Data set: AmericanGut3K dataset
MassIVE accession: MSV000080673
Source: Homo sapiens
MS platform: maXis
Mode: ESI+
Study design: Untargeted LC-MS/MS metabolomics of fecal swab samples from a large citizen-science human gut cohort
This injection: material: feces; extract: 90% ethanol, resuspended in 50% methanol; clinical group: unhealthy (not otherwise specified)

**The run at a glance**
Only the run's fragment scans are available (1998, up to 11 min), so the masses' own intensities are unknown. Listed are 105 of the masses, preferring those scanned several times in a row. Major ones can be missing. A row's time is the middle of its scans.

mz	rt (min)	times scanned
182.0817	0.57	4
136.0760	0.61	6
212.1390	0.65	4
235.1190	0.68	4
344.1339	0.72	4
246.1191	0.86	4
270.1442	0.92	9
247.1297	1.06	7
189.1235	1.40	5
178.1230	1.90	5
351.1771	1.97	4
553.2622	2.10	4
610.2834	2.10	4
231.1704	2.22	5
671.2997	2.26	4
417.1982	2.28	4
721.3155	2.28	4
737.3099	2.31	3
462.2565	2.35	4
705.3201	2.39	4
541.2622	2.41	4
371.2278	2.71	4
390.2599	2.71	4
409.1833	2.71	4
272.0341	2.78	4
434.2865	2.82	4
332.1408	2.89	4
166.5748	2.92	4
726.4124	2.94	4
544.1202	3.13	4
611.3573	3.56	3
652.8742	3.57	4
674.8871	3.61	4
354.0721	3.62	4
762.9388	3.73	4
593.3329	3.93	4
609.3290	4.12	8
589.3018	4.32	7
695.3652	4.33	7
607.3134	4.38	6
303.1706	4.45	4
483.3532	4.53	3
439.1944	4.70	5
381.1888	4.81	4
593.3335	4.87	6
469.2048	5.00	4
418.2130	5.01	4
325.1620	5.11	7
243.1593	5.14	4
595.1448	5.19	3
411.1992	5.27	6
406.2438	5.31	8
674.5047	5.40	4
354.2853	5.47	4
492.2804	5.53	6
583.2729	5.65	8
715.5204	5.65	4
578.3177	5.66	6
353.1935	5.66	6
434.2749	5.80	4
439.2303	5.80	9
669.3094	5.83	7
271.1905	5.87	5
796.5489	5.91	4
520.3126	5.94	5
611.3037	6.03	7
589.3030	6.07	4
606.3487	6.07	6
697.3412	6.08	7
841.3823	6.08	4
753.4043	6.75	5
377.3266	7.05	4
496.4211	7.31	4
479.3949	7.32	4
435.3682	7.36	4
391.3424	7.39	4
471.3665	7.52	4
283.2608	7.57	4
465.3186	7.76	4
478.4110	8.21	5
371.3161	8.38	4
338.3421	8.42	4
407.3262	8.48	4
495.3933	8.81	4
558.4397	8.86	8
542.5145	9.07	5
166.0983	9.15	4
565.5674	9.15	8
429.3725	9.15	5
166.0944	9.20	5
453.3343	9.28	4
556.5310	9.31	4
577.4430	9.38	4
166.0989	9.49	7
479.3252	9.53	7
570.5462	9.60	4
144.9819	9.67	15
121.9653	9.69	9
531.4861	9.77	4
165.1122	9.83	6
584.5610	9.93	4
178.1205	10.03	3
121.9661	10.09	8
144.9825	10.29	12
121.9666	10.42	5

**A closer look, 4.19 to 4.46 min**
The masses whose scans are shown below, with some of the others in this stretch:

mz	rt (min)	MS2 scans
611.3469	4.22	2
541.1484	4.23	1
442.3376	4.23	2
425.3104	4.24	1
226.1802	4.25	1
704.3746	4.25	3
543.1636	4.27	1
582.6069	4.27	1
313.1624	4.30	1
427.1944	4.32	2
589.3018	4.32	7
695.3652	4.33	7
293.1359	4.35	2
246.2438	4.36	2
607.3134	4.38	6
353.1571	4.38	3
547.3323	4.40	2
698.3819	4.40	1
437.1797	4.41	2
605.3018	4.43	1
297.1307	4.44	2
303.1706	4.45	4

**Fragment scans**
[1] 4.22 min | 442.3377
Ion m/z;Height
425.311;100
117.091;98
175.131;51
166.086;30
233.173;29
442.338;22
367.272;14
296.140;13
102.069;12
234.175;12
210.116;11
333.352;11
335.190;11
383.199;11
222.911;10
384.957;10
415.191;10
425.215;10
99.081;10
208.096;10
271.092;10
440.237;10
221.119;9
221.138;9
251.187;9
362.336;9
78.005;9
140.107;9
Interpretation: Ion formula probably C21H48NO8+. Likely class: Organooxygen compounds.
Peak formulas, by exact mass: 99.081 C6H11O+ | 117.091 C6H13O2+ | 166.086 C9H12NO2+ | 221.138 C10H21O5+ | 425.311 C21H45O8+ (NH3 lost) | 442.338 C21H48NO8+ precursor

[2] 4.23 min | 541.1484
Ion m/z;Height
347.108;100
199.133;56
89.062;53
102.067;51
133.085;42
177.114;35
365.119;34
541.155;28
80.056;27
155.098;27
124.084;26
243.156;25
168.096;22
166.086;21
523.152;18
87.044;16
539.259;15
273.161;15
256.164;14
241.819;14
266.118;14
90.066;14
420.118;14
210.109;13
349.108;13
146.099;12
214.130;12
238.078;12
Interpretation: Ion formula probably C23H29N2O11S+.
Possible structures for C23H28N2O11S [M+H]+ (probability): CCCCNc1cc(C(=O)OC2OC(C(=O)O)C(O)C(O)C2O)cc(S(N)(=O)=O)c1Oc1ccccc1 48% | something else 52%
Peak formulas, by exact mass: 87.044 C4H7O2+ | 166.086 C9H12NO2+ | 177.114 C11H15NO+• | 199.133 C11H19O3+ | 266.118 C17H16NO2+ | 273.161 C16H21N2O2+ | 347.108 C13H19N2O9+ | 541.155 C23H29N2O11S+ precursor

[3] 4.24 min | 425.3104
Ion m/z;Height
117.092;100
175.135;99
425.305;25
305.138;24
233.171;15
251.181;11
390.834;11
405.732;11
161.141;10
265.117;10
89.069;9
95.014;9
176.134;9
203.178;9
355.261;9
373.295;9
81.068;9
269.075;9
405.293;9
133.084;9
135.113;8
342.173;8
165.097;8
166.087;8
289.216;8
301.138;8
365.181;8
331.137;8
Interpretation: [M+H]+ of C21H44O8, probably PPG (7), CC(O)COC(C)COC(C)COC(C)COC(C)COC(C)COC(C)CO.

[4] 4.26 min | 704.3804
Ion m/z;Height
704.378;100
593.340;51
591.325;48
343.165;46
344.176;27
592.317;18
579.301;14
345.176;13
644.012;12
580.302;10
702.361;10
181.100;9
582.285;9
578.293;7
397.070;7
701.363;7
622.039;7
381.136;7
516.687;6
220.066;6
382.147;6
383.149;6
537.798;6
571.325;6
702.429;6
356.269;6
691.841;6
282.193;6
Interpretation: Formula: undetermined. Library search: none.

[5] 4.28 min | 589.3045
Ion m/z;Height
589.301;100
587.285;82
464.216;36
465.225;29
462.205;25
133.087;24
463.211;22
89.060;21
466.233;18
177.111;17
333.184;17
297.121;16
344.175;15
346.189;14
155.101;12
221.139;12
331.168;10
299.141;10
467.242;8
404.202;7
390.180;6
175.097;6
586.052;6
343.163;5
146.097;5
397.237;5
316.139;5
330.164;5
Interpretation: Ion formula probably C33H41N4O6+. A better scan would help confirm this.
Possible structures for C33H40N4O6 [M+H]+ (probability): C=CC1=C(C)C(CC2=NC(=Cc3[nH]c(CC4NC(=O)C(C)=C4CC)c(C)c3CCC(=O)O)C(CCC(=O)O)=C2C)NC1=O 24% | CCC1=C(C)C(C=c2[nH]c(=Cc3[nH]c(CC4NC(=O)C(C)=C4CC)c(C)c3CCC(=O)O)c(CCC(=O)O)c2C)=NC1=O 3% | something else 73%
Peak formulas, by exact mass: 146.097 C10H12N+ | 297.121 C14H19NO6+• | 299.141 C20H17N3+• | 344.175 C22H22N3O+ | 346.189 C19H26N2O4+• | 390.180 C23H24N3O3+ | 462.205 C31H28NO3+ | 463.211 C28H31O6+ | 464.216 C26H30N3O5+ | 466.233 C26H32N3O5+ | 467.242 C28H35O6+ | 589.301 C33H41N4O6+ precursor

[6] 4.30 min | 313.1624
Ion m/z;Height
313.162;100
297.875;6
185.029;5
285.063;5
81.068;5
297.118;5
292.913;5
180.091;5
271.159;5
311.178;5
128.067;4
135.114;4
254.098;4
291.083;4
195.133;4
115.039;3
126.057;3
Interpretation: Ion formula probably C14H26NaO6+. This ion alone may not settle the call.

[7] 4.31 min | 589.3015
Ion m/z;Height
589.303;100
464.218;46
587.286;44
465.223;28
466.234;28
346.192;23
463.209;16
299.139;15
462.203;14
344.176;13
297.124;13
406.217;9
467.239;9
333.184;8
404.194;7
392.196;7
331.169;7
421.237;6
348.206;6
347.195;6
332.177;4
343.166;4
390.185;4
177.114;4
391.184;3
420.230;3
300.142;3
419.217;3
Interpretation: Ion C33H41N4O6+, likely [M+H]+ of C33H40N4O6; structure open. Likely class: Tetrapyrroles and derivatives.
Possible structures for C33H40N4O6 [M+H]+ (probability): CC=C1C(=Cc2[nH]c(C=C3N=C(CC4NC(=O)C(CC)=C4C)C(C)=C3CCC(=O)O)c(CCC(=O)O)c2C)NC(=O)C1C (in silico) 11% | something else 89%
Peak formulas, by exact mass: 297.124 C17H17N2O3+ | 299.139 C17H19N2O3+ | 331.169 C23H23O2+ | 332.177 C21H22N3O+ | 333.184 C23H25O2+ | 343.166 C19H23N2O4+ | 344.176 C22H22N3O+ | 346.192 C22H24N3O+ | 348.206 C22H26N3O+ | 392.196 C23H26N3O3+ | 404.194 C21H28N2O6+• | 406.217 C29H28NO+ | 419.217 C22H31N2O6+ | 421.237 C27H33O4+ | 462.203 C26H28N3O5+ | 463.209 C26H29N3O5+• | 464.218 C26H30N3O5+ | 466.234 C26H32N3O5+ | 589.303 C33H41N4O6+ precursor

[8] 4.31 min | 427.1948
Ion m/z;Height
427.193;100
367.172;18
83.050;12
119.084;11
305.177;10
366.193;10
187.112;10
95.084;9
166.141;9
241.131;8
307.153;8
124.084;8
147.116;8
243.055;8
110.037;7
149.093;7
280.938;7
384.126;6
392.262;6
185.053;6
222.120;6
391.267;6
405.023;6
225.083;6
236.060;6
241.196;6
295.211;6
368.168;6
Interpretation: Neutral losses: C2H4O2 to 367.172. Fragments with one fitting formula: 149.093 C5H13N2O3+, 83.050 C5H7O+. Formula: undetermined. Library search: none.

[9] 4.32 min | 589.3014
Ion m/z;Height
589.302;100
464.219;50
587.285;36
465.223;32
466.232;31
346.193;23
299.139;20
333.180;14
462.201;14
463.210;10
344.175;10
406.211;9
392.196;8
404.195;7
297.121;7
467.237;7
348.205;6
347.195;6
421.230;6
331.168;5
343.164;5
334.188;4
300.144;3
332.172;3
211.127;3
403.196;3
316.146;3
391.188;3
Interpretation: Ion C33H41N4O6+, likely [M+H]+ of C33H40N4O6; structure open. Likely class: Tetrapyrroles and derivatives.
Possible structures for C33H40N4O6 [M+H]+ (probability): CC=C1C(=Cc2[nH]c(C=C3N=C(CC4NC(=O)C(CC)=C4C)C(C)=C3CCC(=O)O)c(CCC(=O)O)c2C)NC(=O)C1C (in silico) 11% | something else 89%
Peak formulas, by exact mass: 299.139 C17H19N2O3+ | 333.180 C18H25N2O4+ | 343.164 C19H23N2O4+ | 344.175 C22H22N3O+ | 346.193 C24H26O2+• | 348.205 C19H28N2O4+• | 392.196 C23H26N3O3+ | 403.196 C20H27N4O5+ | 404.195 C24H26N3O3+ | 406.211 C24H28N3O3+ | 462.201 C26H28N3O5+ | 464.219 C26H30N3O5+ | 466.232 C26H32N3O5+ | 589.302 C33H41N4O6+ precursor

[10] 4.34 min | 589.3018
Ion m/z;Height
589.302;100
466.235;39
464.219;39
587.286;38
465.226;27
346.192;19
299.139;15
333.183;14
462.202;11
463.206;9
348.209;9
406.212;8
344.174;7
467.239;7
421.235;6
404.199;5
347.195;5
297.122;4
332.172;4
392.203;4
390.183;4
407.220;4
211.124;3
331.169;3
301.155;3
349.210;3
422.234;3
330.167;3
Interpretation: Ion C33H41N4O6+, likely [M+H]+ of C33H40N4O6; structure open. Likely class: Tetrapyrroles and derivatives.
Possible structures for C33H40N4O6 [M+H]+ (probability): CC=C1C(=Cc2[nH]c(C=C3N=C(CC4NC(=O)C(CC)=C4C)C(C)=C3CCC(=O)O)c(CCC(=O)O)c2C)NC(=O)C1C (in silico) 11% | something else 89%
Peak formulas, by exact mass: 297.122 C14H19NO6+• | 299.139 C17H19N2O3+ | 301.155 C17H21N2O3+ | 330.167 C14H24N3O6+ | 331.169 C23H23O2+ | 332.172 C18H24N2O4+• | 333.183 C21H23N3O+• | 344.174 C19H24N2O4+• | 346.192 C22H24N3O+ | 348.209 C24H28O2+• | 404.199 C26H28O4+• | 406.212 C24H28N3O3+ | 462.202 C26H28N3O5+ | 464.219 C26H30N3O5+ | 466.235 C26H32N3O5+ | 589.302 C33H41N4O6+ precursor

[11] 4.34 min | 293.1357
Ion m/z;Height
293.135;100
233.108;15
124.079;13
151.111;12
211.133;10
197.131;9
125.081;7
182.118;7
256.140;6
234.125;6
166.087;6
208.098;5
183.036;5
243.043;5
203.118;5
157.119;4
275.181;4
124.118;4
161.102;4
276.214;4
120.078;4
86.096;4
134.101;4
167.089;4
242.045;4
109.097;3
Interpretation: Fragments with one fitting formula: 86.096 C5H12N+. Formula: undetermined. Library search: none.

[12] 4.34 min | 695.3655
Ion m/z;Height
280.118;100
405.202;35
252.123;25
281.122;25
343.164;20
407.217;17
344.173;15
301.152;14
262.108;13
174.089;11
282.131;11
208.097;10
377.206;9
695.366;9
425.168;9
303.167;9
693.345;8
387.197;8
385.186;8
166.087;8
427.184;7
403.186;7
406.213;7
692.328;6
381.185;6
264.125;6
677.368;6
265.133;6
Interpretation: Fragments with one fitting formula: 166.087 C9H12NO2+. Formula: undetermined. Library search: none.

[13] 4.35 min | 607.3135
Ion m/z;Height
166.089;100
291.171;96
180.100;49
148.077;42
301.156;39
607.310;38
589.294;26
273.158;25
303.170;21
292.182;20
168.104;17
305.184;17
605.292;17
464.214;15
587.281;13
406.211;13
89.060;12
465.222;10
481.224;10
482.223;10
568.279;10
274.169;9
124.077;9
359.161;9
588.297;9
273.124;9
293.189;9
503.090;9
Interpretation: Ion C33H43N4O7+, likely [M+H]+ of C33H42N4O7; structure open.
Peak formulas, by exact mass: 124.077 C7H10NO+ | 148.077 C9H10NO+ | 273.124 C15H17N2O3+ | 291.171 C16H23N2O3+ | 292.182 C19H22N3+ | 293.189 C21H25O+ | 301.156 C20H19N3+• | 303.170 C17H23N2O3+ | 359.161 C19H23N2O5+ | 406.211 C21H30N2O6+• | 607.310 C33H43N4O7+ precursor

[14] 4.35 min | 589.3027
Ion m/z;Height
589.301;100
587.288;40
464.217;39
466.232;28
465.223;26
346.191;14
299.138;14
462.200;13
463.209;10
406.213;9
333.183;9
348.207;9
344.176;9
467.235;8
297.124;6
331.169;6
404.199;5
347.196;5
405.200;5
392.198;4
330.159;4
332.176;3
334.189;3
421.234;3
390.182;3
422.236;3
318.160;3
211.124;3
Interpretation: Ion C33H41N4O6+, likely [M+H]+ of C33H40N4O6; structure open. Likely class: Tetrapyrroles and derivatives.
Possible structures for C33H40N4O6 [M+H]+ (probability): CC=C1C(=Cc2[nH]c(C=C3N=C(CC4NC(=O)C(CC)=C4C)C(C)=C3CCC(=O)O)c(CCC(=O)O)c2C)NC(=O)C1C (in silico) 11% | something else 89%
Peak formulas, by exact mass: 211.124 C14H15N2+ | 297.124 C17H17N2O3+ | 299.138 C17H19N2O3+ | 318.160 C20H20N3O+ | 330.159 C21H20N3O+ | 331.169 C23H23O2+ | 332.176 C21H22N3O+ | 333.183 C21H23N3O+• | 344.176 C22H22N3O+ | 346.191 C22H24N3O+ | 348.207 C22H26N3O+ | 390.182 C23H24N3O3+ | 404.199 C26H28O4+• | 406.213 C24H28N3O3+ | 421.234 C22H33N2O6+ | 462.200 C26H28N3O5+ | 463.209 C26H29N3O5+• | 464.217 C26H30N3O5+ | 466.232 C26H32N3O5+ | 589.301 C33H41N4O6+ precursor

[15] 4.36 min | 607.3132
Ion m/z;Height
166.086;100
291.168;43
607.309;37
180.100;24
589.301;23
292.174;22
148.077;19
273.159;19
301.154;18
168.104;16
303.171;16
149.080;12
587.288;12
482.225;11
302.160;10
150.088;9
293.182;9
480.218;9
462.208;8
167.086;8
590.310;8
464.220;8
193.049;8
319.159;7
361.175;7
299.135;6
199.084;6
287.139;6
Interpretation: Ion C33H43N4O7+, likely [M+H]+ of C33H42N4O7; structure open.
Peak formulas, by exact mass: 148.077 C9H10NO+ | 150.088 C4H12N3O3+ | 166.086 C9H12NO2+ | 167.086 C13H11+ | 193.049 C10H9O4+ | 273.159 C16H21N2O2+ | 287.139 C16H19N2O3+ | 293.182 C11H25N4O5+ | 299.135 C12H19N4O5+ | 301.154 C17H21N2O3+ | 302.160 C14H24NO6+ | 303.171 C17H23N2O3+ | 361.175 C19H25N2O5+ | 462.208 C31H28NO3+ | 480.218 C31H30NO4+ | 589.301 C33H41N4O6+ (H2O lost) | 607.309 C33H43N4O7+ precursor

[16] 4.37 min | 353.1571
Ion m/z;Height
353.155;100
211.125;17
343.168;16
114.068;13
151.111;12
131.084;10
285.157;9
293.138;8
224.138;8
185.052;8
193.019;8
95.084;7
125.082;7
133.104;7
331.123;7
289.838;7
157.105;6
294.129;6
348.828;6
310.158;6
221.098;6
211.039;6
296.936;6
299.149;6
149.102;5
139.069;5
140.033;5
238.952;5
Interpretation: Ion formula probably C16H26NaO7+.

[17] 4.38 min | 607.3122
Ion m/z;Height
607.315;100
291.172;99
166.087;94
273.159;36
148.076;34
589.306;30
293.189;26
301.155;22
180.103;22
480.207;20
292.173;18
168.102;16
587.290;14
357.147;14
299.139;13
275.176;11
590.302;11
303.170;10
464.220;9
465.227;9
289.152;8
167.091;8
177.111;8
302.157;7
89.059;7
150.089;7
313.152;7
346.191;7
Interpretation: Ion C33H43N4O7+, likely [M+H]+ of C33H42N4O7; structure open.
Peak formulas, by exact mass: 148.076 C9H10NO+ | 168.102 C9H14NO2+ | 180.103 C10H14NO2+ | 273.159 C16H21N2O2+ | 275.176 C16H23N2O2+ | 291.172 C19H21N3+• | 299.139 C17H19N2O3+ | 301.155 C17H21N2O3+ | 303.170 C17H23N2O3+ | 346.191 C22H24N3O+ | 357.147 C22H19N3O2+• | 465.227 C28H33O6+ | 607.315 C33H43N4O7+ precursor

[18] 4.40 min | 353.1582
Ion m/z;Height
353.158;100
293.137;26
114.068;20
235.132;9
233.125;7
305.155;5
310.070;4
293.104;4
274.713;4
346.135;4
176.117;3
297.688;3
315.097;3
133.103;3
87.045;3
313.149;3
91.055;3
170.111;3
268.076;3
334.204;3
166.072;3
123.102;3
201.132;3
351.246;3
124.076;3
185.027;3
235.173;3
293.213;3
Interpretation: Ion formula C16H26NaO7+; adduct and structure open. A better scan would help confirm this.

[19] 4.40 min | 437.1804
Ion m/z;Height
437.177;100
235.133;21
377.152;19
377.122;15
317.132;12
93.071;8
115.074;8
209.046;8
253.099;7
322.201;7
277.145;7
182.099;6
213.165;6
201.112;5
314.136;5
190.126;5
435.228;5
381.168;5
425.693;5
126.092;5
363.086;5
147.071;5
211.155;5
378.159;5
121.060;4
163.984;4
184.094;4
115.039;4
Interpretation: Ion formula probably C20H30NaO9+. A better scan would help confirm this.

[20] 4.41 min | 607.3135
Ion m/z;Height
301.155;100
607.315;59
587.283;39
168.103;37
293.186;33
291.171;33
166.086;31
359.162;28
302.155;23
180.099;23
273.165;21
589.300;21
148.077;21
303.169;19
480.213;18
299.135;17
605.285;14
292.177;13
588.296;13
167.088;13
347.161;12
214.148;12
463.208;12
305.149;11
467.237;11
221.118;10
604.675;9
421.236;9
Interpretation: Ion formula probably C33H43N4O7+. Likely class: Tetrapyrroles and derivatives.
Peak formulas, by exact mass: 166.086 C9H12NO2+ | 168.103 C9H14NO2+ | 180.099 C5H14N3O4+ | 291.171 C16H23N2O3+ | 293.186 C16H25N2O3+ | 299.135 C12H19N4O5+ | 301.155 C17H21N2O3+ | 302.155 C21H20NO+ | 303.169 C17H23N2O3+ | 305.149 C16H21N2O4+ | 347.161 C18H23N2O5+ | 359.162 C22H21N3O2+• | 421.236 C27H33O4+ | 480.213 C26H30N3O6+ | 588.296 C33H40N4O6+• | 589.300 C33H41N4O6+ (H2O lost) | 607.315 C33H43N4O7+ precursor

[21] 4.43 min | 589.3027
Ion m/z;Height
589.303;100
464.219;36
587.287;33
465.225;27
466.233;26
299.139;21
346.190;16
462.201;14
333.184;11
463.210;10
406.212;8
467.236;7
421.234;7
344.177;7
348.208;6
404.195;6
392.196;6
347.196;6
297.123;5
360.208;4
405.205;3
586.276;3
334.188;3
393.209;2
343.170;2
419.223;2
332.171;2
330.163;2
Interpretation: Ion C33H41N4O6+, likely [M+H]+ of C33H40N4O6; structure open.
Possible structures for C33H40N4O6 [M+H]+ (probability): CC=C1C(=Cc2[nH]c(C=C3N=C(CC4NC(=O)C(CC)=C4C)C(C)=C3CCC(=O)O)c(CCC(=O)O)c2C)NC(=O)C1C (in silico) 11% | something else 89%
Peak formulas, by exact mass: 297.123 C17H17N2O3+ | 299.139 C17H19N2O3+ | 333.184 C23H25O2+ | 343.170 C24H23O2+ | 346.190 C22H24N3O+ | 348.208 C22H26N3O+ | 392.196 C23H26N3O3+ | 404.195 C24H26N3O3+ | 405.205 C26H29O4+ | 406.212 C24H28N3O3+ | 419.223 C27H31O4+ | 421.234 C22H33N2O6+ | 462.201 C26H28N3O5+ | 464.219 C26H30N3O5+ | 465.225 C26H31N3O5+• | 466.233 C26H32N3O5+ | 589.303 C33H41N4O6+ precursor

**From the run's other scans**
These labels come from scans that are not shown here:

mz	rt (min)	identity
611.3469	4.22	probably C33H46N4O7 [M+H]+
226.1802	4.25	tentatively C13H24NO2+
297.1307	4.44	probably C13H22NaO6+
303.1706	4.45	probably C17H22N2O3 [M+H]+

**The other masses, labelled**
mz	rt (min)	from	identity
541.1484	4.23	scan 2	tentatively C23H29N2O11S+
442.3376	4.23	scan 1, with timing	probably [M+NH4]+ of the molecule that gives 425.3104 (likely PPG (7)), usually a lab contaminant
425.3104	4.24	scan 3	likely PPG (7), C21H44O8 [M+H]+, usually a lab contaminant
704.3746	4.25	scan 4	unknown
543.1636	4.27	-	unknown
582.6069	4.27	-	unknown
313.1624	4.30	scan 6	tentatively C14H26NaO6+
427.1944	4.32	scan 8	unknown
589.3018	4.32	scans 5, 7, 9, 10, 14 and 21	probably C33H40N4O6 [M+H]+
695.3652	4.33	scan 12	unknown
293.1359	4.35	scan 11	unknown
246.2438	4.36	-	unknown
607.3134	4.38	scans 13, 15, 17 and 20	probably C33H42N4O7 [M+H]+
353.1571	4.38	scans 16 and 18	tentatively C16H26NaO7+
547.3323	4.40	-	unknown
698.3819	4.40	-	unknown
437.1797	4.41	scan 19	tentatively C20H30NaO9+
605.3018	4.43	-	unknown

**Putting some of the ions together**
- At 4.24 min, 2 masses probably come from one molecule, likely PPG (7) (C21H44O8), usually a lab contaminant: 425.3104 [M+H]+ and 442.3376 [M+NH4]+.